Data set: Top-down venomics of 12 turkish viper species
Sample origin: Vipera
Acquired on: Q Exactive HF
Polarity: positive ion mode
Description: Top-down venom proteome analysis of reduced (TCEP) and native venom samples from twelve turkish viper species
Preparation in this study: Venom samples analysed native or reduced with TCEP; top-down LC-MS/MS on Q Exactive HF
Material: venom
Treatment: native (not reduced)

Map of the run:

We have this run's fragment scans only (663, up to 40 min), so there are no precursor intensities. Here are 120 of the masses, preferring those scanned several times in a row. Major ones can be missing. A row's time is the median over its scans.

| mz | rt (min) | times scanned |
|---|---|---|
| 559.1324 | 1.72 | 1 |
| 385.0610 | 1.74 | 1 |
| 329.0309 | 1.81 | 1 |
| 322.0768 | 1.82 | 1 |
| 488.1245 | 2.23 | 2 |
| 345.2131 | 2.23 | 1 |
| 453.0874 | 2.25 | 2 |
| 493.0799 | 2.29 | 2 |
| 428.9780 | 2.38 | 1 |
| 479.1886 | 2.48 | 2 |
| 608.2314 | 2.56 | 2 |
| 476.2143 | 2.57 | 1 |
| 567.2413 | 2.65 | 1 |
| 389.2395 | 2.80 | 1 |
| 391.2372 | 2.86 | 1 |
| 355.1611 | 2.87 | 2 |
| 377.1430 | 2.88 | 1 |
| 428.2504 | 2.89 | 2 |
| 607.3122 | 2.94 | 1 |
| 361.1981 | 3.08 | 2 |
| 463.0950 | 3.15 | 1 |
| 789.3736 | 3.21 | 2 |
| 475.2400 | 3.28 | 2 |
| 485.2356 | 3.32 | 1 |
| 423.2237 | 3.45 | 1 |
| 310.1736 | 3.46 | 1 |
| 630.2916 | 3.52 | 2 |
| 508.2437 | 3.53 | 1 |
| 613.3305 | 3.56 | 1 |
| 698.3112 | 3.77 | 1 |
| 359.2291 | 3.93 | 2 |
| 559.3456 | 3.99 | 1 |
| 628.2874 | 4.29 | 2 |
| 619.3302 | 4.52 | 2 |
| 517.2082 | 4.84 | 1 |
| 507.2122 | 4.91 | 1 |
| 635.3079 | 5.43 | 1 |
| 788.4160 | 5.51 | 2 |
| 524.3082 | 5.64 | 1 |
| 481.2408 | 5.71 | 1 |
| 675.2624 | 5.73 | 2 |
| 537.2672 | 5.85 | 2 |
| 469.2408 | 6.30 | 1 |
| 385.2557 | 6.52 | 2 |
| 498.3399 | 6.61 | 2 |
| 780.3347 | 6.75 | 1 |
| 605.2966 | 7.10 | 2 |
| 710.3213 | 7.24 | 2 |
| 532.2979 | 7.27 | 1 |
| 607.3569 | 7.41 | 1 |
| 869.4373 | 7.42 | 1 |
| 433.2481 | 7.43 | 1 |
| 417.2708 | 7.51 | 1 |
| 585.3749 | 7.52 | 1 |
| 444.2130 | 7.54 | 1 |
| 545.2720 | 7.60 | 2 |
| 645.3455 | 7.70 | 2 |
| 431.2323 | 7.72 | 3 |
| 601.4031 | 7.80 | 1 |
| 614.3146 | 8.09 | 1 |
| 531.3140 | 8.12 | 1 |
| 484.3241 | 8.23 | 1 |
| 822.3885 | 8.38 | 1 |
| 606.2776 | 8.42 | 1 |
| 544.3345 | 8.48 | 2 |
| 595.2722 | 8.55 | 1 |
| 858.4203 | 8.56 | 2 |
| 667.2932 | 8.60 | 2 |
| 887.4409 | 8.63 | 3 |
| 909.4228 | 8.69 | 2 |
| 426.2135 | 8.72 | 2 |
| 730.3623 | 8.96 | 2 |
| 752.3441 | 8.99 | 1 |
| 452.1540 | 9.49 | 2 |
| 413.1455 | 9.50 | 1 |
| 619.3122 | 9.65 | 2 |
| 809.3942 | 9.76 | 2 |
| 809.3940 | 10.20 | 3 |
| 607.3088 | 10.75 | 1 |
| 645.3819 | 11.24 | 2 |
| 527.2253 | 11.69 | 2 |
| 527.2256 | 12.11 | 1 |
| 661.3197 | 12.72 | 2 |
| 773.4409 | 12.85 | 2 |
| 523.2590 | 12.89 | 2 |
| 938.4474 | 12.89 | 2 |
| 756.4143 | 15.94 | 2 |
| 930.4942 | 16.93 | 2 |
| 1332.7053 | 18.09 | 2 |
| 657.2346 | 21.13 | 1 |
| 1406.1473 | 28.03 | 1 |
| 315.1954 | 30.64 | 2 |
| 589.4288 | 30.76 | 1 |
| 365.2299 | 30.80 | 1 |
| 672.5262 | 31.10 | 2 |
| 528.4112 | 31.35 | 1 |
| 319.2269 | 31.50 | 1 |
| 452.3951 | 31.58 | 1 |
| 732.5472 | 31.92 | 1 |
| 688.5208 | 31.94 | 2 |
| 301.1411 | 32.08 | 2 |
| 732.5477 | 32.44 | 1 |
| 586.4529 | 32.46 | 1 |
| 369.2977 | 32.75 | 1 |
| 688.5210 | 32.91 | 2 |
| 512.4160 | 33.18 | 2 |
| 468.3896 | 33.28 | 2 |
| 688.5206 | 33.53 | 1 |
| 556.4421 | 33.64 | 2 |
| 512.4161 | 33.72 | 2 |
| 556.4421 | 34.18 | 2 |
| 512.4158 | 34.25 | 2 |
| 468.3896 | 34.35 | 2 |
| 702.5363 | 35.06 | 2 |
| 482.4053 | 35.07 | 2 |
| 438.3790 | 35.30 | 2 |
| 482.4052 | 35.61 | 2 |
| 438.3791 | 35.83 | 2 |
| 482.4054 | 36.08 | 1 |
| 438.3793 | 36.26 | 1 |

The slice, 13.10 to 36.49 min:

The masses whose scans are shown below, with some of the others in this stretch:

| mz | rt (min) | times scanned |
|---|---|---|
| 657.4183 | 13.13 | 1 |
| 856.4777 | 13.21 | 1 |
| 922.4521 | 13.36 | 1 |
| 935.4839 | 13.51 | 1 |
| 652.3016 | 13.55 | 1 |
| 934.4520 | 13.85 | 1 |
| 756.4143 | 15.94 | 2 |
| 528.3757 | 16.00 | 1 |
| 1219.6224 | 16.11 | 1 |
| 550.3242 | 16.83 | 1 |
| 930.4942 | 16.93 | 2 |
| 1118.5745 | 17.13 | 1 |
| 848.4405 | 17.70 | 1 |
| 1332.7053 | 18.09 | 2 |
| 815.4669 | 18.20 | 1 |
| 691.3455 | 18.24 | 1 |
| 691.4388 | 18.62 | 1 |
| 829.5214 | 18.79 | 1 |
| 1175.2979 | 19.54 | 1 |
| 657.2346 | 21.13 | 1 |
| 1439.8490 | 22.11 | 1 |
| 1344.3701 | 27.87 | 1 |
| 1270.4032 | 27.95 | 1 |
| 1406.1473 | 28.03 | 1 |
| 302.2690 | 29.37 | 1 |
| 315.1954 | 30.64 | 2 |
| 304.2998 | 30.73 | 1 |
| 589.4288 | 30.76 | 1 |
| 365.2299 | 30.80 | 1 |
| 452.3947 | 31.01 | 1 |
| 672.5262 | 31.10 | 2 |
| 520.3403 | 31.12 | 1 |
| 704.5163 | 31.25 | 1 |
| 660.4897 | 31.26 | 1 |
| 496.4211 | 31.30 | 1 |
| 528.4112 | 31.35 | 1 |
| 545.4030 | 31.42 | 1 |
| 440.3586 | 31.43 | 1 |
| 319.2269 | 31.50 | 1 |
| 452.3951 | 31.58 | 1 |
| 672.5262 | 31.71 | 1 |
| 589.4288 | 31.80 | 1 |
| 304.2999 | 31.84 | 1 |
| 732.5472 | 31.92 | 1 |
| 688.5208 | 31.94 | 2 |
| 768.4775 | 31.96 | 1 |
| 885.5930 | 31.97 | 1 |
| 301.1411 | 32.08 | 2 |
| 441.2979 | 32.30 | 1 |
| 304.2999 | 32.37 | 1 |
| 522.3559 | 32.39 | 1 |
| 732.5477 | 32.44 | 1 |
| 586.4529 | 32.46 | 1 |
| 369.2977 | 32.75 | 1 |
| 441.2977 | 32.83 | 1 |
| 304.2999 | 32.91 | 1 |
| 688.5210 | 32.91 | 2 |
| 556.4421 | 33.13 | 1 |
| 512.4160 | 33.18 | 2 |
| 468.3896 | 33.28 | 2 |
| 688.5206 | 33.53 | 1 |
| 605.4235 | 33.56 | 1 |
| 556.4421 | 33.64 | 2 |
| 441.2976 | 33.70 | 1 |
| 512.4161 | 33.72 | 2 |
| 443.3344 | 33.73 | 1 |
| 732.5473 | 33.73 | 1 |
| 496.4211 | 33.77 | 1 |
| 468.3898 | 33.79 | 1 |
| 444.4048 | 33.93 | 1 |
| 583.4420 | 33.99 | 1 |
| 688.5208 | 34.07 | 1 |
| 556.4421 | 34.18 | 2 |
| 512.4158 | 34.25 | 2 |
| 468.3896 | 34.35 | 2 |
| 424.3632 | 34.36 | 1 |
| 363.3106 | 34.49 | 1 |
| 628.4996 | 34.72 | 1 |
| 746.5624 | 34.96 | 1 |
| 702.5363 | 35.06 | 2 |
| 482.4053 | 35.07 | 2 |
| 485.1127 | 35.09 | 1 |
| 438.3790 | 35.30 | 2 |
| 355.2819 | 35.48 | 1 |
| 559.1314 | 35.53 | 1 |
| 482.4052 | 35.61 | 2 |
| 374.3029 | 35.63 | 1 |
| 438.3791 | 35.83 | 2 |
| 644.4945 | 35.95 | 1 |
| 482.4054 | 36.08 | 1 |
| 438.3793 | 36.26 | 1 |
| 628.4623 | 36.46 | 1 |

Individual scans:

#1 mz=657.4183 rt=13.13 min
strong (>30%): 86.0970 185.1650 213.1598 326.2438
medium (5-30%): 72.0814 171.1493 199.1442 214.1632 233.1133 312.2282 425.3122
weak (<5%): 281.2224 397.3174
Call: Low-mass fragments fit 86.0970 C5H12N+, 72.0814 C4H10N+. Possible markers: 86.0970 (leucine or isoleucine immonium).

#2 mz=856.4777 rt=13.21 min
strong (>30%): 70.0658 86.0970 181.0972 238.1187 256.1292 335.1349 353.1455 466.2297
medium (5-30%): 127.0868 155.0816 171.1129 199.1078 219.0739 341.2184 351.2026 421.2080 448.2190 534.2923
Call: Low-mass fragments fit 127.0868 C6H11N2O+, 86.0970 C5H12N+, 70.0658 C4H8N+. Possible markers: 86.0970 (leucine or isoleucine immonium), 70.0658 (proline immonium).

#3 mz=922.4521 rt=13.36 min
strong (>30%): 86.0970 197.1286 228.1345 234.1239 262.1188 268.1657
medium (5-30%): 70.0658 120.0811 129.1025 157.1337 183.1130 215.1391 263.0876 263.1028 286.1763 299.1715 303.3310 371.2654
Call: Low-mass fragments fit 129.1025 C6H13N2O+, 120.0811 C8H10N+, 86.0970 C5H12N+, 70.0658 C4H8N+. Possible markers: 120.0811 (phenylalanine immonium), 86.0970 (leucine or isoleucine immonium).

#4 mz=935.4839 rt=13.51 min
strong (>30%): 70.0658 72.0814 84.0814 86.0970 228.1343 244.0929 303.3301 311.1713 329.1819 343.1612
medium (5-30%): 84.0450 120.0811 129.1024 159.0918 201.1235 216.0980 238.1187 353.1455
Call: Tentative composition C42H67N10O14+.
Peak assignments: 70.0658 C4H8N+; 72.0814 C4H10N+; 84.0450 C4H6NO+; 84.0814 C5H10N+; 86.0970 C5H12N+; 120.0811 C8H10N+; 129.1024 C6H13N2O+; 159.0918 C10H11N2+; 201.1235 C9H17N2O3+; 216.0980 C8H14N3O4+; 228.1343 C10H18N3O3+; 238.1187 C11H16N3O3+; 244.0929 C9H14N3O5+

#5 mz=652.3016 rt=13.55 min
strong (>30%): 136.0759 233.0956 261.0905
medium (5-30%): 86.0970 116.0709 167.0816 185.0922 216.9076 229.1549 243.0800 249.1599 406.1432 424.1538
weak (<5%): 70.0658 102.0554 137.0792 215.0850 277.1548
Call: Tentative formulas, best first: C38H42N3O7+, score 0.14. Low-mass fragments fit 136.0759 C8H10NO+, 116.0709 C5H10NO2+, 86.0970 C5H12N+. Possible markers: 136.0759 (tyrosine immonium), 86.0970 (leucine or isoleucine immonium).

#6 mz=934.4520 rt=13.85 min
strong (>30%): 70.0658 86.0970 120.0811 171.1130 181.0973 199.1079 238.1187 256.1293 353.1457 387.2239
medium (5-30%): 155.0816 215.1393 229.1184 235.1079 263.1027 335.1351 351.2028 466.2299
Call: Low-mass fragments fit 155.0816 C7H11N2O2+, 120.0811 C8H10N+, 86.0970 C5H12N+, 70.0658 C4H8N+. Possible markers: 120.0811 (phenylalanine immonium), 86.0970 (leucine or isoleucine immonium), 70.0658 (proline immonium).

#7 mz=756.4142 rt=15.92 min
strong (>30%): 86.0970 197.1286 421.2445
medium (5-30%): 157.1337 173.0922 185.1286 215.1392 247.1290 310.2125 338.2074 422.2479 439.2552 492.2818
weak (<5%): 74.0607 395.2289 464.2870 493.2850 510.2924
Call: Low-mass fragments fit 173.0922 C7H13N2O3+, 86.0970 C5H12N+. Possible markers: 86.0970 (leucine or isoleucine immonium).

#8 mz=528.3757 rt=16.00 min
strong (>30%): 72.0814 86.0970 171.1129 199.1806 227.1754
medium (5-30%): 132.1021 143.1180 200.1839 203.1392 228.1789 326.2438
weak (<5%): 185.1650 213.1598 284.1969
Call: Ion C26H50N5O6+, likely [M+H]+ of C26H49N5O6; structure open.
Peak assignments: 72.0814 C4H10N+; 86.0970 C5H12N+; 132.1021 C6H14NO2+; 143.1180 C7H15N2O+; 171.1129 C8H15N2O2+; 199.1806 C11H23N2O+; 203.1392 C9H19N2O3+; 213.1598 C11H21N2O2+; 227.1754 C12H23N2O2+; 284.1969 C14H26N3O3+; 326.2438 C17H32N3O3+

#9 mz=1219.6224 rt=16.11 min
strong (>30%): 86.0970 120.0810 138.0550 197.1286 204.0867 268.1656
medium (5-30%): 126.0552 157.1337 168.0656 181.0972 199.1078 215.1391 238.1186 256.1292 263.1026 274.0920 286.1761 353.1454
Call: Low-mass fragments fit 126.0552 C6H8NO2+, 120.0810 C8H10N+, 86.0970 C5H12N+. Possible markers: 120.0810 (phenylalanine immonium), 86.0970 (leucine or isoleucine immonium).

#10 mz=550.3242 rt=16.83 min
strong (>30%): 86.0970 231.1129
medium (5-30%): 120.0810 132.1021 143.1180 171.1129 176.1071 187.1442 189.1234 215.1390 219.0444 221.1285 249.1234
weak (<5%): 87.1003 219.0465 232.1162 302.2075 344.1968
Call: Tentative composition C27H44N5O7+.
Peak assignments: 86.0970 C5H12N+; 120.0810 C8H10N+; 132.1021 C6H14NO2+; 143.1180 C7H15N2O+; 171.1129 C8H15N2O2+; 176.1071 C11H14NO+; 187.1442 C9H19N2O2+; 189.1234 C8H17N2O3+; 215.1390 C10H19N2O3+; 221.1285 C12H17N2O2+; 231.1129 C13H15N2O2+; 249.1234 C13H17N2O3+; 302.2075 C14H28N3O4+; 344.1968 C19H26N3O3+

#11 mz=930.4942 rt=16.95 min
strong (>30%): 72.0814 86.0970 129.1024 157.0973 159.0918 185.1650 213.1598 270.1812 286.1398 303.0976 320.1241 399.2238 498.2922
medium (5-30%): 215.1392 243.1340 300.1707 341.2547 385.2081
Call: Low-mass fragments fit 159.0918 C10H11N2+, 129.1024 C6H13N2O+, 86.0970 C5H12N+, 72.0814 C4H10N+. Possible markers: 159.0918 (tryptophan immonium), 86.0970 (leucine or isoleucine immonium).

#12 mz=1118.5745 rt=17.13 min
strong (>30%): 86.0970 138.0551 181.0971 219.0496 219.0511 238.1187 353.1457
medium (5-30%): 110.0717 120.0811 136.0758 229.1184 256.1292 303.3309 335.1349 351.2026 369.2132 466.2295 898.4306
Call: Low-mass fragments fit 138.0551 C7H8NO2+, 136.0758 C8H10NO+, 120.0811 C8H10N+, 110.0717 C5H8N3+, 86.0970 C5H12N+. Possible markers: 136.0758 (tyrosine immonium), 120.0811 (phenylalanine immonium), 110.0717 (histidine immonium).

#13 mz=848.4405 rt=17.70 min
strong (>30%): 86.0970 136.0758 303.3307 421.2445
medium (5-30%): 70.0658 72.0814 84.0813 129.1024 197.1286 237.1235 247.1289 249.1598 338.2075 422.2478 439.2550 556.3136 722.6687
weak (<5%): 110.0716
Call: Low-mass fragments fit 136.0758 C8H10NO+, 129.1024 C6H13N2O+, 86.0970 C5H12N+, 84.0813 C5H10N+, 72.0814 C4H10N+, 70.0658 C4H8N+. Possible markers: 136.0758 (tyrosine immonium), 86.0970 (leucine or isoleucine immonium), 70.0658 (proline immonium).

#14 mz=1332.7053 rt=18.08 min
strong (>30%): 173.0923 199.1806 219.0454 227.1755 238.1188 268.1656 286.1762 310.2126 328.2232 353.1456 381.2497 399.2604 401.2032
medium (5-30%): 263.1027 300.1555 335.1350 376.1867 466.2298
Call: Low-mass fragments fit 173.0923 C7H13N2O3+.

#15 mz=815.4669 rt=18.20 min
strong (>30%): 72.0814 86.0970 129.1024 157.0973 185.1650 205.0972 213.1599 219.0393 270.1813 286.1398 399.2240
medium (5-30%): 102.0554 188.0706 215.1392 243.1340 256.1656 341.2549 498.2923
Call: Low-mass fragments fit 129.1024 C6H13N2O+, 102.0554 C4H8NO2+, 86.0970 C5H12N+, 72.0814 C4H10N+. Possible markers: 86.0970 (leucine or isoleucine immonium).

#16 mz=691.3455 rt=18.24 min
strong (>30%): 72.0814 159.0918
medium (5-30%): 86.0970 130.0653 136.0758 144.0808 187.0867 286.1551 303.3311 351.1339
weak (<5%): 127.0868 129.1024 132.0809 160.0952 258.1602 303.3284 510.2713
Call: Tentative composition C36H47N6O8+.
Peak assignments: 72.0814 C4H10N+; 86.0970 C5H12N+; 127.0868 C6H11N2O+; 130.0653 C9H8N+; 136.0758 C8H10NO+; 144.0808 C10H10N+; 159.0918 C10H11N2+; 187.0867 C11H11N2O+; 286.1551 C16H20N3O2+; 510.2713 C27H36N5O5+

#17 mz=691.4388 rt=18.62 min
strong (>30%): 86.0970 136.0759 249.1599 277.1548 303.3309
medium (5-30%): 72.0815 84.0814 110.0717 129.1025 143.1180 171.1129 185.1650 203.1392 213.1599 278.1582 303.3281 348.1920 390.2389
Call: Ion C35H59N6O8+, likely [M+H]+ of C35H58N6O8; structure open.
Peak assignments: 72.0815 C4H10N+; 84.0814 C5H10N+; 86.0970 C5H12N+; 110.0717 C5H8N3+; 129.1025 C6H13N2O+; 136.0759 C8H10NO+; 143.1180 C7H15N2O+; 171.1129 C8H15N2O2+; 185.1650 C10H21N2O+; 203.1392 C9H19N2O3+; 213.1599 C11H21N2O2+; 249.1599 C14H21N2O2+; 277.1548 C15H21N2O3+

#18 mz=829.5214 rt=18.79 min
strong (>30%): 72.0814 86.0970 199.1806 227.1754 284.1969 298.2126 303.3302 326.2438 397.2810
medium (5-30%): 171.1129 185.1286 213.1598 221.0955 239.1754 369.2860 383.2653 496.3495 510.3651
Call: Low-mass fragments fit 86.0970 C5H12N+, 72.0814 C4H10N+. Possible markers: 86.0970 (leucine or isoleucine immonium).

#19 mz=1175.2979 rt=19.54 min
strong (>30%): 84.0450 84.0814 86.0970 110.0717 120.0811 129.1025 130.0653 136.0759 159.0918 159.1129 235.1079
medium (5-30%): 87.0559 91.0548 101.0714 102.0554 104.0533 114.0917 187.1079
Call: Low-mass fragments fit 159.0918 C10H11N2+, 136.0759 C8H10NO+, 130.0653 C9H8N+, 129.1025 C6H13N2O+, 120.0811 C8H10N+, 114.0917 C6H12NO+, 110.0717 C5H8N3+, 102.0554 C4H8NO2+, 101.0714 C4H9N2O+, 91.0548 C7H7+, 87.0559 C3H7N2O+, 86.0970 C5H12N+, 84.0814 C5H10N+, 84.0450 C4H6NO+. Possible markers: 159.0918 (tryptophan immonium), 136.0759 (tyrosine immonium), 130.0653 (indole methylene).

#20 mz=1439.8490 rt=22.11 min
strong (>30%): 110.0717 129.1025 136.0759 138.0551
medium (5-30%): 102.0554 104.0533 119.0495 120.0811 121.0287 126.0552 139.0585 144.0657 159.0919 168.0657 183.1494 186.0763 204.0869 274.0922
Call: Low-mass fragments fit 159.0919 C10H11N2+, 144.0657 C6H10NO3+, 138.0551 C7H8NO2+, 136.0759 C8H10NO+, 129.1025 C6H13N2O+, 126.0552 C6H8NO2+, 120.0811 C8H10N+, 110.0717 C5H8N3+, 102.0554 C4H8NO2+. Possible markers: 136.0759 (tyrosine immonium), 120.0811 (phenylalanine immonium), 110.0717 (histidine immonium).

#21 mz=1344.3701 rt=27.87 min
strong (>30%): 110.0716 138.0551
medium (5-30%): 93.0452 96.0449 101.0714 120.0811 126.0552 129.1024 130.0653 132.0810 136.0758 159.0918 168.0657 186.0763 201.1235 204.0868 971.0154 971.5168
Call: Low-mass fragments fit 159.0918 C10H11N2+, 138.0551 C7H8NO2+, 136.0758 C8H10NO+, 132.0810 C9H10N+, 130.0653 C9H8N+, 129.1024 C6H13N2O+, 126.0552 C6H8NO2+, 120.0811 C8H10N+, 110.0716 C5H8N3+, 101.0714 C4H9N2O+, 96.0449 C5H6NO+, 93.0452 C5H5N2+. Possible markers: 159.0918 (tryptophan immonium), 136.0758 (tyrosine immonium), 110.0716 (histidine immonium).

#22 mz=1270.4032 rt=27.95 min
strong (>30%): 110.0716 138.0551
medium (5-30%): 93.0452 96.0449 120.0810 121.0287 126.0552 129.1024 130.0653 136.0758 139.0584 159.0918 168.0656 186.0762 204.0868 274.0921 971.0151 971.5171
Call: Low-mass fragments fit 159.0918 C10H11N2+, 138.0551 C7H8NO2+, 136.0758 C8H10NO+, 130.0653 C9H8N+, 129.1024 C6H13N2O+, 126.0552 C6H8NO2+, 120.0810 C8H10N+, 110.0716 C5H8N3+, 96.0449 C5H6NO+, 93.0452 C5H5N2+. Possible markers: 159.0918 (tryptophan immonium), 136.0758 (tyrosine immonium), 110.0716 (histidine immonium).

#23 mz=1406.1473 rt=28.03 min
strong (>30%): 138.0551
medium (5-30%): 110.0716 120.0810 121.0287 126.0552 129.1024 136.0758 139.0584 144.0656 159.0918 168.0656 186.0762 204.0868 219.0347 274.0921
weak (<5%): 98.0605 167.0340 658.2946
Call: Low-mass fragments fit 159.0918 C10H11N2+, 144.0656 C6H10NO3+, 138.0551 C7H8NO2+, 136.0758 C8H10NO+, 129.1024 C6H13N2O+, 126.0552 C6H8NO2+, 120.0810 C8H10N+, 110.0716 C5H8N3+. Possible markers: 120.0810 (phenylalanine immonium), 110.0716 (histidine immonium).

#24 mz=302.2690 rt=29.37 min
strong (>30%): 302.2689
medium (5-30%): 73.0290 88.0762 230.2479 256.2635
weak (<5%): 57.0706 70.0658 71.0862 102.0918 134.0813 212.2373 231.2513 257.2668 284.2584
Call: Ion C17H36NO3+, likely [M+H]+ of C17H35NO3; structure open.
Peak assignments: 57.0706 C4H9+; 70.0658 C4H8N+; 71.0862 C5H11+; 73.0290 C3H5O2+; 88.0762 C4H10NO+; 102.0918 C5H12NO+; 134.0813 C5H12NO3+; 212.2373 C14H30N+; 230.2479 C14H32NO+; 256.2635 C16H34NO+; 284.2584 C17H34NO2+; 302.2689 precursor

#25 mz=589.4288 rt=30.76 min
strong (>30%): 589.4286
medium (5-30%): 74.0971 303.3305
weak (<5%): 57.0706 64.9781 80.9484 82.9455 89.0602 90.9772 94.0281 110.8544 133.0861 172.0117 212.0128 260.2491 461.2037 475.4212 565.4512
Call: Ion formula C30H62NaO9+; adduct and structure open. Another ion of the same compound would help confirm this.

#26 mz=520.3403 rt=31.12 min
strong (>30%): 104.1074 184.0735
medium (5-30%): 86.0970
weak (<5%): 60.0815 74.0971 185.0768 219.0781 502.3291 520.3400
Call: [M+H]+ of LPC 18:2, C26H50NO7P (rule-based lipid annotation). The chain is known only by its carbons and double bonds.
Peak assignments: 86.0970 C5H12N+; 104.1074 C5H14NO+; 184.0735 C5H15NO4P+; 520.3400 precursor

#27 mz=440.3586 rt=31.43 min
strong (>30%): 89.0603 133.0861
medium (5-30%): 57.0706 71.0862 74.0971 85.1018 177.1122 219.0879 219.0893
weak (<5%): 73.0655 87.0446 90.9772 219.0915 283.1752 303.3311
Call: [M+NH4]+ of C22H46O7; a weak lead is CCCCCCCCCCOCCOCCOCCOCCOCCOCCO or something close to it.
Peak assignments: 57.0706 C4H9+; 71.0862 C5H11+; 85.1018 C6H13+; 89.0603 C4H9O2+; 133.0861 C6H13O3+; 177.1122 C8H17O4+

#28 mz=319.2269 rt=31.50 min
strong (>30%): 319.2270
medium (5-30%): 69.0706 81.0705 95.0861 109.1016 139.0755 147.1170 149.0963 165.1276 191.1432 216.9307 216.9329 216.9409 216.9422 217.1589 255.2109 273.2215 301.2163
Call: Ion C20H31O3+, likely [M+H]+ of C20H30O3; structure open. Class: Prenol lipids.
Peak assignments: 69.0706 C5H9+; 81.0705 C6H9+; 95.0861 C7H11+; 109.1016 C8H13+; 139.0755 C8H11O2+; 147.1170 C11H15+; 149.0963 C10H13O+; 165.1276 C11H17O+; 191.1432 C13H19O+; 217.1589 C15H21O+; 255.2109 C19H27+; 273.2215 C19H29O+; 301.2163 C20H29O2+; 319.2270 precursor

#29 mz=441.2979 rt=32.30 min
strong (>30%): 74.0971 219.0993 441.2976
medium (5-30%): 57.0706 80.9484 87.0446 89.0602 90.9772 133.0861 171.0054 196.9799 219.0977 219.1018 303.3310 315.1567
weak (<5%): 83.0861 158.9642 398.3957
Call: Bis(3,5,5-trimethylhexyl) phthalate, CC(CCOC(=O)c1ccccc1C(=O)OCCC(C)CC(C)(C)C)CC(C)(C)C or a close isomer (C26H42O4, [M+Na]+).
Peak assignments: 57.0706 C4H9+; 83.0861 C6H11+; 87.0446 C4H7O2+; 219.0993 C11H16NaO3+; 219.1018 C13H15O3+; 315.1567 C17H24NaO4+; 441.2976 precursor

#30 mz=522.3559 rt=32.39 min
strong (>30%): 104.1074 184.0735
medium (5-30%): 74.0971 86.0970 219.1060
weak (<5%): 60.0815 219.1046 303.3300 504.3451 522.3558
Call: lysophosphatidylcholine; LPC 18:1; C26H52NO7P; [M+H]+. The chain is known only by its carbons and double bonds.
Peak assignments: 74.0971 C4H12N+; 86.0970 C5H12N+; 104.1074 C5H14NO+; 184.0735 C5H15NO4P+; 504.3451 C26H51NO6P+; 522.3558 precursor

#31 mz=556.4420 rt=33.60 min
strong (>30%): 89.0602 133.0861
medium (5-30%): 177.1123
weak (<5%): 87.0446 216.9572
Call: Ion C28H62NO9+, likely [M+NH4]+ of C28H58O9; structure open.
Peak assignments: 89.0602 C4H9O2+; 133.0861 C6H13O3+; 177.1123 C8H17O4+
Structure candidates for C28H58O9 [M+NH4]+, most likely first: 62% Octaethylene glycol monododecyl ether, CCCCCCCCCCCCOCCOCCOCCOCCOCCOCCOCCOCCO; 38% not listed

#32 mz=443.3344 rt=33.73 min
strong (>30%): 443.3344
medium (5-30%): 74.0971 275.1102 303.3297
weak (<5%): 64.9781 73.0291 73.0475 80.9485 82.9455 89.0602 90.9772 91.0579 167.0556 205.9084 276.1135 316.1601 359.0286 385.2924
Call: Low-mass fragments fit 89.0602 C4H9O2+, 74.0971 C4H12N+, 73.0291 C3H5O2+.

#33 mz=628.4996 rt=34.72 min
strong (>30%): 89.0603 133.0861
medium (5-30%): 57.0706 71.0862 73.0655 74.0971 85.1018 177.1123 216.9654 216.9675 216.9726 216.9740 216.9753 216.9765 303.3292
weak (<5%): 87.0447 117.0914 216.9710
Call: Ion formula C32H70NO10+; adduct and structure open. Class: Organooxygen compounds.
Peak assignments: 57.0706 C4H9+; 71.0862 C5H11+; 73.0655 C4H9O+; 85.1018 C6H13+; 89.0603 C4H9O2+; 133.0861 C6H13O3+; 177.1123 C8H17O4+

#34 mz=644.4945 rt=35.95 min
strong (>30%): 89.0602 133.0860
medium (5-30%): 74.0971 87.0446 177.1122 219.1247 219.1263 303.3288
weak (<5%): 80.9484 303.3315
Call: Ion formula C32H70NO11+; adduct and structure open. Class: Organooxygen compounds.
Peak assignments: 87.0446 C4H7O2+; 89.0602 C4H9O2+; 133.0860 C6H13O3+; 177.1122 C8H17O4+; 219.1263 C13H17NO2+•

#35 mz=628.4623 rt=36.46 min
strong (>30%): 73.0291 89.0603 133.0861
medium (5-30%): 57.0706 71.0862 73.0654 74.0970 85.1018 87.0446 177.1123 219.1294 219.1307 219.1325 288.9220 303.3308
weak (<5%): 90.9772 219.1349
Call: Ion C31H66NO11+, likely [M+NH4]+ of C31H62O11; structure open.
Peak assignments: 57.0706 C4H9+; 71.0862 C5H11+; 73.0291 C3H5O2+; 73.0654 C4H9O+; 85.1018 C6H13+; 87.0446 C4H7O2+; 89.0603 C4H9O2+; 133.0861 C6H13O3+; 177.1123 C8H17O4+

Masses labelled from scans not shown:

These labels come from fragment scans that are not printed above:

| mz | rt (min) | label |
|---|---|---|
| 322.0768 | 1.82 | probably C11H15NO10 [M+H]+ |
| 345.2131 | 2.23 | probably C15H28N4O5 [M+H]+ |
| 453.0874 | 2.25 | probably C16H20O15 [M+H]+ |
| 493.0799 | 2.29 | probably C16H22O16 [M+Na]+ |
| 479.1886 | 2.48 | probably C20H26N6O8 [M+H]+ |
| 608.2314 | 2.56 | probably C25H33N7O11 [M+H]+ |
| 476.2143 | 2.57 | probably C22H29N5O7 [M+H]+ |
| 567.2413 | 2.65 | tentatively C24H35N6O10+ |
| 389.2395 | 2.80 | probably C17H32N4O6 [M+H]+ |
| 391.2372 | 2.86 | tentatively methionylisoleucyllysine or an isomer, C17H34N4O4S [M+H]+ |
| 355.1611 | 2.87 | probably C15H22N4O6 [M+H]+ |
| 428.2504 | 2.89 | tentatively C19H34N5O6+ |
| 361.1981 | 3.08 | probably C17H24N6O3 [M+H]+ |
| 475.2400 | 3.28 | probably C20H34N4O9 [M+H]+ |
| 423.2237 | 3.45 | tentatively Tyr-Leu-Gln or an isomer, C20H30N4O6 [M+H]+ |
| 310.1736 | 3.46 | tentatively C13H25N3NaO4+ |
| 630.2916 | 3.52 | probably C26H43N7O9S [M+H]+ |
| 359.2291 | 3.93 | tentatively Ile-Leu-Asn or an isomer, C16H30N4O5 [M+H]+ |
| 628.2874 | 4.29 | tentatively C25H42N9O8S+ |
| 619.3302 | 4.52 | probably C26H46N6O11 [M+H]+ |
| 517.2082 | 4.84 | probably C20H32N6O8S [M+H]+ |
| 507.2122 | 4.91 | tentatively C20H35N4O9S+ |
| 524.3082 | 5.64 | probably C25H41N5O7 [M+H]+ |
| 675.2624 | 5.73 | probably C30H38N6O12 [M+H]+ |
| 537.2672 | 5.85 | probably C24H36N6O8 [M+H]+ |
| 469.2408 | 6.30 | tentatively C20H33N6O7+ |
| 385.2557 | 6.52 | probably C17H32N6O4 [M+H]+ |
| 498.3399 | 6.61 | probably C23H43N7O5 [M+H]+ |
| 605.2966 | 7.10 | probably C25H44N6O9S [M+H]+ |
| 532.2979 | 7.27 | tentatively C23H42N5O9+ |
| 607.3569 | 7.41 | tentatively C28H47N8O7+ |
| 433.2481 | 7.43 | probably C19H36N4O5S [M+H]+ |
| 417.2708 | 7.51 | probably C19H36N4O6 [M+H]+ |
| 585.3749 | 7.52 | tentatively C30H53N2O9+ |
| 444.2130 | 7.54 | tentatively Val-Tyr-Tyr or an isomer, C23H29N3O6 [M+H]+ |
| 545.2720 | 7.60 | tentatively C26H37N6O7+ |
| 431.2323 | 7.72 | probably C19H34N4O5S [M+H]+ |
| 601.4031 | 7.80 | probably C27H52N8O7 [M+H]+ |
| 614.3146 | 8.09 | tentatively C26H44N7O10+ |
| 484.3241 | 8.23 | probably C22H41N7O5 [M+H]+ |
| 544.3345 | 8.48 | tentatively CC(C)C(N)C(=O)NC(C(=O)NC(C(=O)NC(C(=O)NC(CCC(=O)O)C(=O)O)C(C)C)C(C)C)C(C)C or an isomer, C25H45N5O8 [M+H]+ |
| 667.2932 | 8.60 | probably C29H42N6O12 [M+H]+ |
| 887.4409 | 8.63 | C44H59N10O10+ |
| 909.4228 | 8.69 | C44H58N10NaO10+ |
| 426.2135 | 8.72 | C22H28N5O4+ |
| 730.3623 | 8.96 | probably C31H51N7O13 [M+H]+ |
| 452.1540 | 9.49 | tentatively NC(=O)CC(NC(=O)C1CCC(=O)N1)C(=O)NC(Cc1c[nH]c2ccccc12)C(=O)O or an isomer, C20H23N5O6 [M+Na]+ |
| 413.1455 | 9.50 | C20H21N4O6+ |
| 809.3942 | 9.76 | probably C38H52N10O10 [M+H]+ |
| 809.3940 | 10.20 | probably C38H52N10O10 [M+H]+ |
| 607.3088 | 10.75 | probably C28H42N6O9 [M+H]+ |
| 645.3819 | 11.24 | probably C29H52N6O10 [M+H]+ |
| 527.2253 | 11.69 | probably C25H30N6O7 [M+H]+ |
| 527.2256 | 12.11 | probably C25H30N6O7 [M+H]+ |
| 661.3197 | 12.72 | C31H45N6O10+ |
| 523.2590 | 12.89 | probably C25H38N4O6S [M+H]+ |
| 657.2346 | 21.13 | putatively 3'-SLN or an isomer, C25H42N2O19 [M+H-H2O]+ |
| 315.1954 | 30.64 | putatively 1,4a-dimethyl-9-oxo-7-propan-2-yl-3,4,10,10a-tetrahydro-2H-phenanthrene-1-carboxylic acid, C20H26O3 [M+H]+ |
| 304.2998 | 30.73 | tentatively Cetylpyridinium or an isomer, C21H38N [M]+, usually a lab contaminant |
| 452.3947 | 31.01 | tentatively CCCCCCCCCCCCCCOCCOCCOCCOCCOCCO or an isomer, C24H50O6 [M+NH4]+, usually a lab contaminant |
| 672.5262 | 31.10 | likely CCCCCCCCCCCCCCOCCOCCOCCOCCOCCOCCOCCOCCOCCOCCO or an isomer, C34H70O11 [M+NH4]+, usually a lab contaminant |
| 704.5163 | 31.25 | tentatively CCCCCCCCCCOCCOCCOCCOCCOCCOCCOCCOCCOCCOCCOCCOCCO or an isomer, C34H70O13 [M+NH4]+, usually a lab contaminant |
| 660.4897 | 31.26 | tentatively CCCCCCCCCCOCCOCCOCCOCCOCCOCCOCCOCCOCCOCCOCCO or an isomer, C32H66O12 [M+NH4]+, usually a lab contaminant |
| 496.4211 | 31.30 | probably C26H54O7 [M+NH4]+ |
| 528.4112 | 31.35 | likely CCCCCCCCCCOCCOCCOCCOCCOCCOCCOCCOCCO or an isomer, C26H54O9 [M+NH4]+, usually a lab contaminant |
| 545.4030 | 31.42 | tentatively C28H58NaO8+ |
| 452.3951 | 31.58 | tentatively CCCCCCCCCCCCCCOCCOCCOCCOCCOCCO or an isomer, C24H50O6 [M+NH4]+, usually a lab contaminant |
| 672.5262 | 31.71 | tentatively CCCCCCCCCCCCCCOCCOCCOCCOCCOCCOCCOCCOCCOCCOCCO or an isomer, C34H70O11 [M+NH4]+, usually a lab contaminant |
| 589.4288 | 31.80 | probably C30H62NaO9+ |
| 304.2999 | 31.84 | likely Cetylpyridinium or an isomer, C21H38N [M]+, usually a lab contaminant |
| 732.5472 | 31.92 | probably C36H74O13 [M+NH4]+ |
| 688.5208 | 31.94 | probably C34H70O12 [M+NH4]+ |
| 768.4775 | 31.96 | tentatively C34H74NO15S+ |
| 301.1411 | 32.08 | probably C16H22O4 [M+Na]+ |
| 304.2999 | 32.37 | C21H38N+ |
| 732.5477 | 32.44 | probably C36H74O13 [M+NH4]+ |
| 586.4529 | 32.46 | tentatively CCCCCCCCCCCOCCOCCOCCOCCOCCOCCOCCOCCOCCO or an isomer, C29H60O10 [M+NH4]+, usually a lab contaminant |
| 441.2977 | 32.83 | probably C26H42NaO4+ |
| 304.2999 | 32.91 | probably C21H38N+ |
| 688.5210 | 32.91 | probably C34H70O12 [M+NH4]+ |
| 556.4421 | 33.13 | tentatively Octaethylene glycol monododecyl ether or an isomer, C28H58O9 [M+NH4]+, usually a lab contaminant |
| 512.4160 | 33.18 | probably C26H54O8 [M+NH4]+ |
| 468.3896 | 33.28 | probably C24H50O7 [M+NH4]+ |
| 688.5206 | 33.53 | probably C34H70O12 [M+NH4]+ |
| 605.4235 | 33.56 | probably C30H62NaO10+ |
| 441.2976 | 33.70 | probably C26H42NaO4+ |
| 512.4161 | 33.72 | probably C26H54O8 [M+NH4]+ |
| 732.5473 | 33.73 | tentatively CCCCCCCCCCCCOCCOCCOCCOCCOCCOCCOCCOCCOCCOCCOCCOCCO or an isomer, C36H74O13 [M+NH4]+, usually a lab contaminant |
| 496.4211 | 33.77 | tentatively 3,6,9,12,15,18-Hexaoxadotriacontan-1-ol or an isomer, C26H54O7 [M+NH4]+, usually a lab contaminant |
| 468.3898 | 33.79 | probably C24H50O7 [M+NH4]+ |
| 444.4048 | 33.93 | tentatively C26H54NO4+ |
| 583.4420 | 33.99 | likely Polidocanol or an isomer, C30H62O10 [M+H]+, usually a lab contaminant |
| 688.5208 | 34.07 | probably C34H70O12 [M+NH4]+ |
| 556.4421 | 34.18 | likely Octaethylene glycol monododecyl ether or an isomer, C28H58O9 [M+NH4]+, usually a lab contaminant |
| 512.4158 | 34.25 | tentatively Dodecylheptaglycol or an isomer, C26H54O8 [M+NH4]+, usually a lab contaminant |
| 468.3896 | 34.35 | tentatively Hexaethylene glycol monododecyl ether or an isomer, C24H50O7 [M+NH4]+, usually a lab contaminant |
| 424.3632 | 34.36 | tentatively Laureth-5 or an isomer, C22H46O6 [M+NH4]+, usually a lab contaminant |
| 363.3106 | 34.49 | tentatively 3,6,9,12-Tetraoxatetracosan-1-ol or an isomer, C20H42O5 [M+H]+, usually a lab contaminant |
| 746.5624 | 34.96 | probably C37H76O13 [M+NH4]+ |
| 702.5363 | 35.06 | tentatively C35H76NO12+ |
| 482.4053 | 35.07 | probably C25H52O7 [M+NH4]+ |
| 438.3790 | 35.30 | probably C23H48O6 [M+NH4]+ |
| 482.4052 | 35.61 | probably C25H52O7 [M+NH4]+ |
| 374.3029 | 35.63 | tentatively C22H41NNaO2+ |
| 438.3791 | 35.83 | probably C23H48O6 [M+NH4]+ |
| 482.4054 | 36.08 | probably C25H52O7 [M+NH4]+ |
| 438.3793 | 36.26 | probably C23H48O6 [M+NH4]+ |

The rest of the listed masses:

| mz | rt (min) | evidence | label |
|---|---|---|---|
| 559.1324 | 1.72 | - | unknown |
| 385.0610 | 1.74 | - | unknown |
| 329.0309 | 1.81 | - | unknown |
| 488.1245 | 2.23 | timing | probably [M+NH4]+ of the molecule that gives 493.0799 (C16H22O16) |
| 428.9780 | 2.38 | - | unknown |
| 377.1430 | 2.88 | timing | probably [M+Na]+ of the molecule that gives 355.1611 (C15H22N4O6) |
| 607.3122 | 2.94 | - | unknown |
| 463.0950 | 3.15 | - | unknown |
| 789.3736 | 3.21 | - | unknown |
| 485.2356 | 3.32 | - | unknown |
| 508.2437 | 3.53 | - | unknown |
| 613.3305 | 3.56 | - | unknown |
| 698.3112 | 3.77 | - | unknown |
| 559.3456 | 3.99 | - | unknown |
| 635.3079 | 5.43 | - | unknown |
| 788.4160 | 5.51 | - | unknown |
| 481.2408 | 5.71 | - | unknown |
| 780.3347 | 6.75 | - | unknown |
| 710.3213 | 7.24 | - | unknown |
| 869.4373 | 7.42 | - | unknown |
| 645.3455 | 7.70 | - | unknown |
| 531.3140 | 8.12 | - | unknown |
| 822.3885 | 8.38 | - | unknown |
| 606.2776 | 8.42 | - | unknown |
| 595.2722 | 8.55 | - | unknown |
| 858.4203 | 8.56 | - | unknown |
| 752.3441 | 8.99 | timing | probably [M+Na]+ of the molecule that gives 730.3623 (C31H51N7O13) |
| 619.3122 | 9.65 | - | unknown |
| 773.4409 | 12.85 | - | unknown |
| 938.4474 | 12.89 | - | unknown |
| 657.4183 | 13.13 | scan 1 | unknown |
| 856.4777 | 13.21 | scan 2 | unknown |
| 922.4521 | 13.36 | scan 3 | unknown |
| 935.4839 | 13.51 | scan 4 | tentatively C42H67N10O14+ |
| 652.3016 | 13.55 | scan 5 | unknown |
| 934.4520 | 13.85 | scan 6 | unknown |
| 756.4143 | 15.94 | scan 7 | unknown |
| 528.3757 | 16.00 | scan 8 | probably C26H49N5O6 [M+H]+ |
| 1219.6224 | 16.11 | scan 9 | unknown |
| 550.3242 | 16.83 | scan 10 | tentatively C27H44N5O7+ |
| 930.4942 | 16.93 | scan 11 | unknown |
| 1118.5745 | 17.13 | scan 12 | unknown |
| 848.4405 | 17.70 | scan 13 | unknown |
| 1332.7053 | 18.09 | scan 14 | unknown |
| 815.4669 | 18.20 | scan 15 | unknown |
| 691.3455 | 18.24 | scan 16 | tentatively C36H47N6O8+ |
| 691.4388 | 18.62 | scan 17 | probably C35H58N6O8 [M+H]+ |
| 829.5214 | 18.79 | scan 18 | unknown |
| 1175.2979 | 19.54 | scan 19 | unknown |
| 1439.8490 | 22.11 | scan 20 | unknown |
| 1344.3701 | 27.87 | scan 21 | unknown |
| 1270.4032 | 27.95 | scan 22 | unknown |
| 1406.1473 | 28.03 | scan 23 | unknown |
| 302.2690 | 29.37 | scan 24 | probably C17H35NO3 [M+H]+ |
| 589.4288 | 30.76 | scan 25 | probably C30H62NaO9+ |
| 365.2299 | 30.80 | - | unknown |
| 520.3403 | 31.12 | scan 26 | LPC 18:2, C26H50NO7P [M+H]+ |
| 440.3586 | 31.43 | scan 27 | tentatively CCCCCCCCCCOCCOCCOCCOCCOCCOCCO or an isomer, C22H46O7 [M+NH4]+, usually a lab contaminant |
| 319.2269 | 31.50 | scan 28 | probably C20H30O3 [M+H]+ |
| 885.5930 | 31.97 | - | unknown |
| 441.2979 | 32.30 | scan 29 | Bis(3,5,5-trimethylhexyl) phthalate or an isomer, C26H42O4 [M+Na]+, usually a lab contaminant |
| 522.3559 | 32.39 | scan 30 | LPC 18:1, C26H52NO7P [M+H]+ |
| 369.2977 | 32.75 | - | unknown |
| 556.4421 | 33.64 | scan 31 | probably C28H58O9 [M+NH4]+ |
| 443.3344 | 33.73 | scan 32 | unknown |
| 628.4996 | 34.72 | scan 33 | C32H70NO10+ |
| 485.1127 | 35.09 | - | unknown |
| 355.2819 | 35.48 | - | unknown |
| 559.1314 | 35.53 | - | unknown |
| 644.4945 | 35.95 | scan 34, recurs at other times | C32H70NO11+ (perhaps background, or a peak's tail) |
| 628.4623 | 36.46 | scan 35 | probably C31H62O11 [M+NH4]+ |

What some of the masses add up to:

- At 2.29 min, 2 masses probably come from one molecule, C16H22O16: 493.0799 [M+Na]+ and 488.1245 [M+NH4]+.
- At 2.87 min, 2 masses probably come from one molecule, C15H22N4O6: 355.1611 [M+H]+ and 377.1430 [M+Na]+.
- At 8.96 min, 2 masses probably come from one molecule, C31H51N7O13: 730.3623 [M+H]+ and 752.3441 [M+Na]+.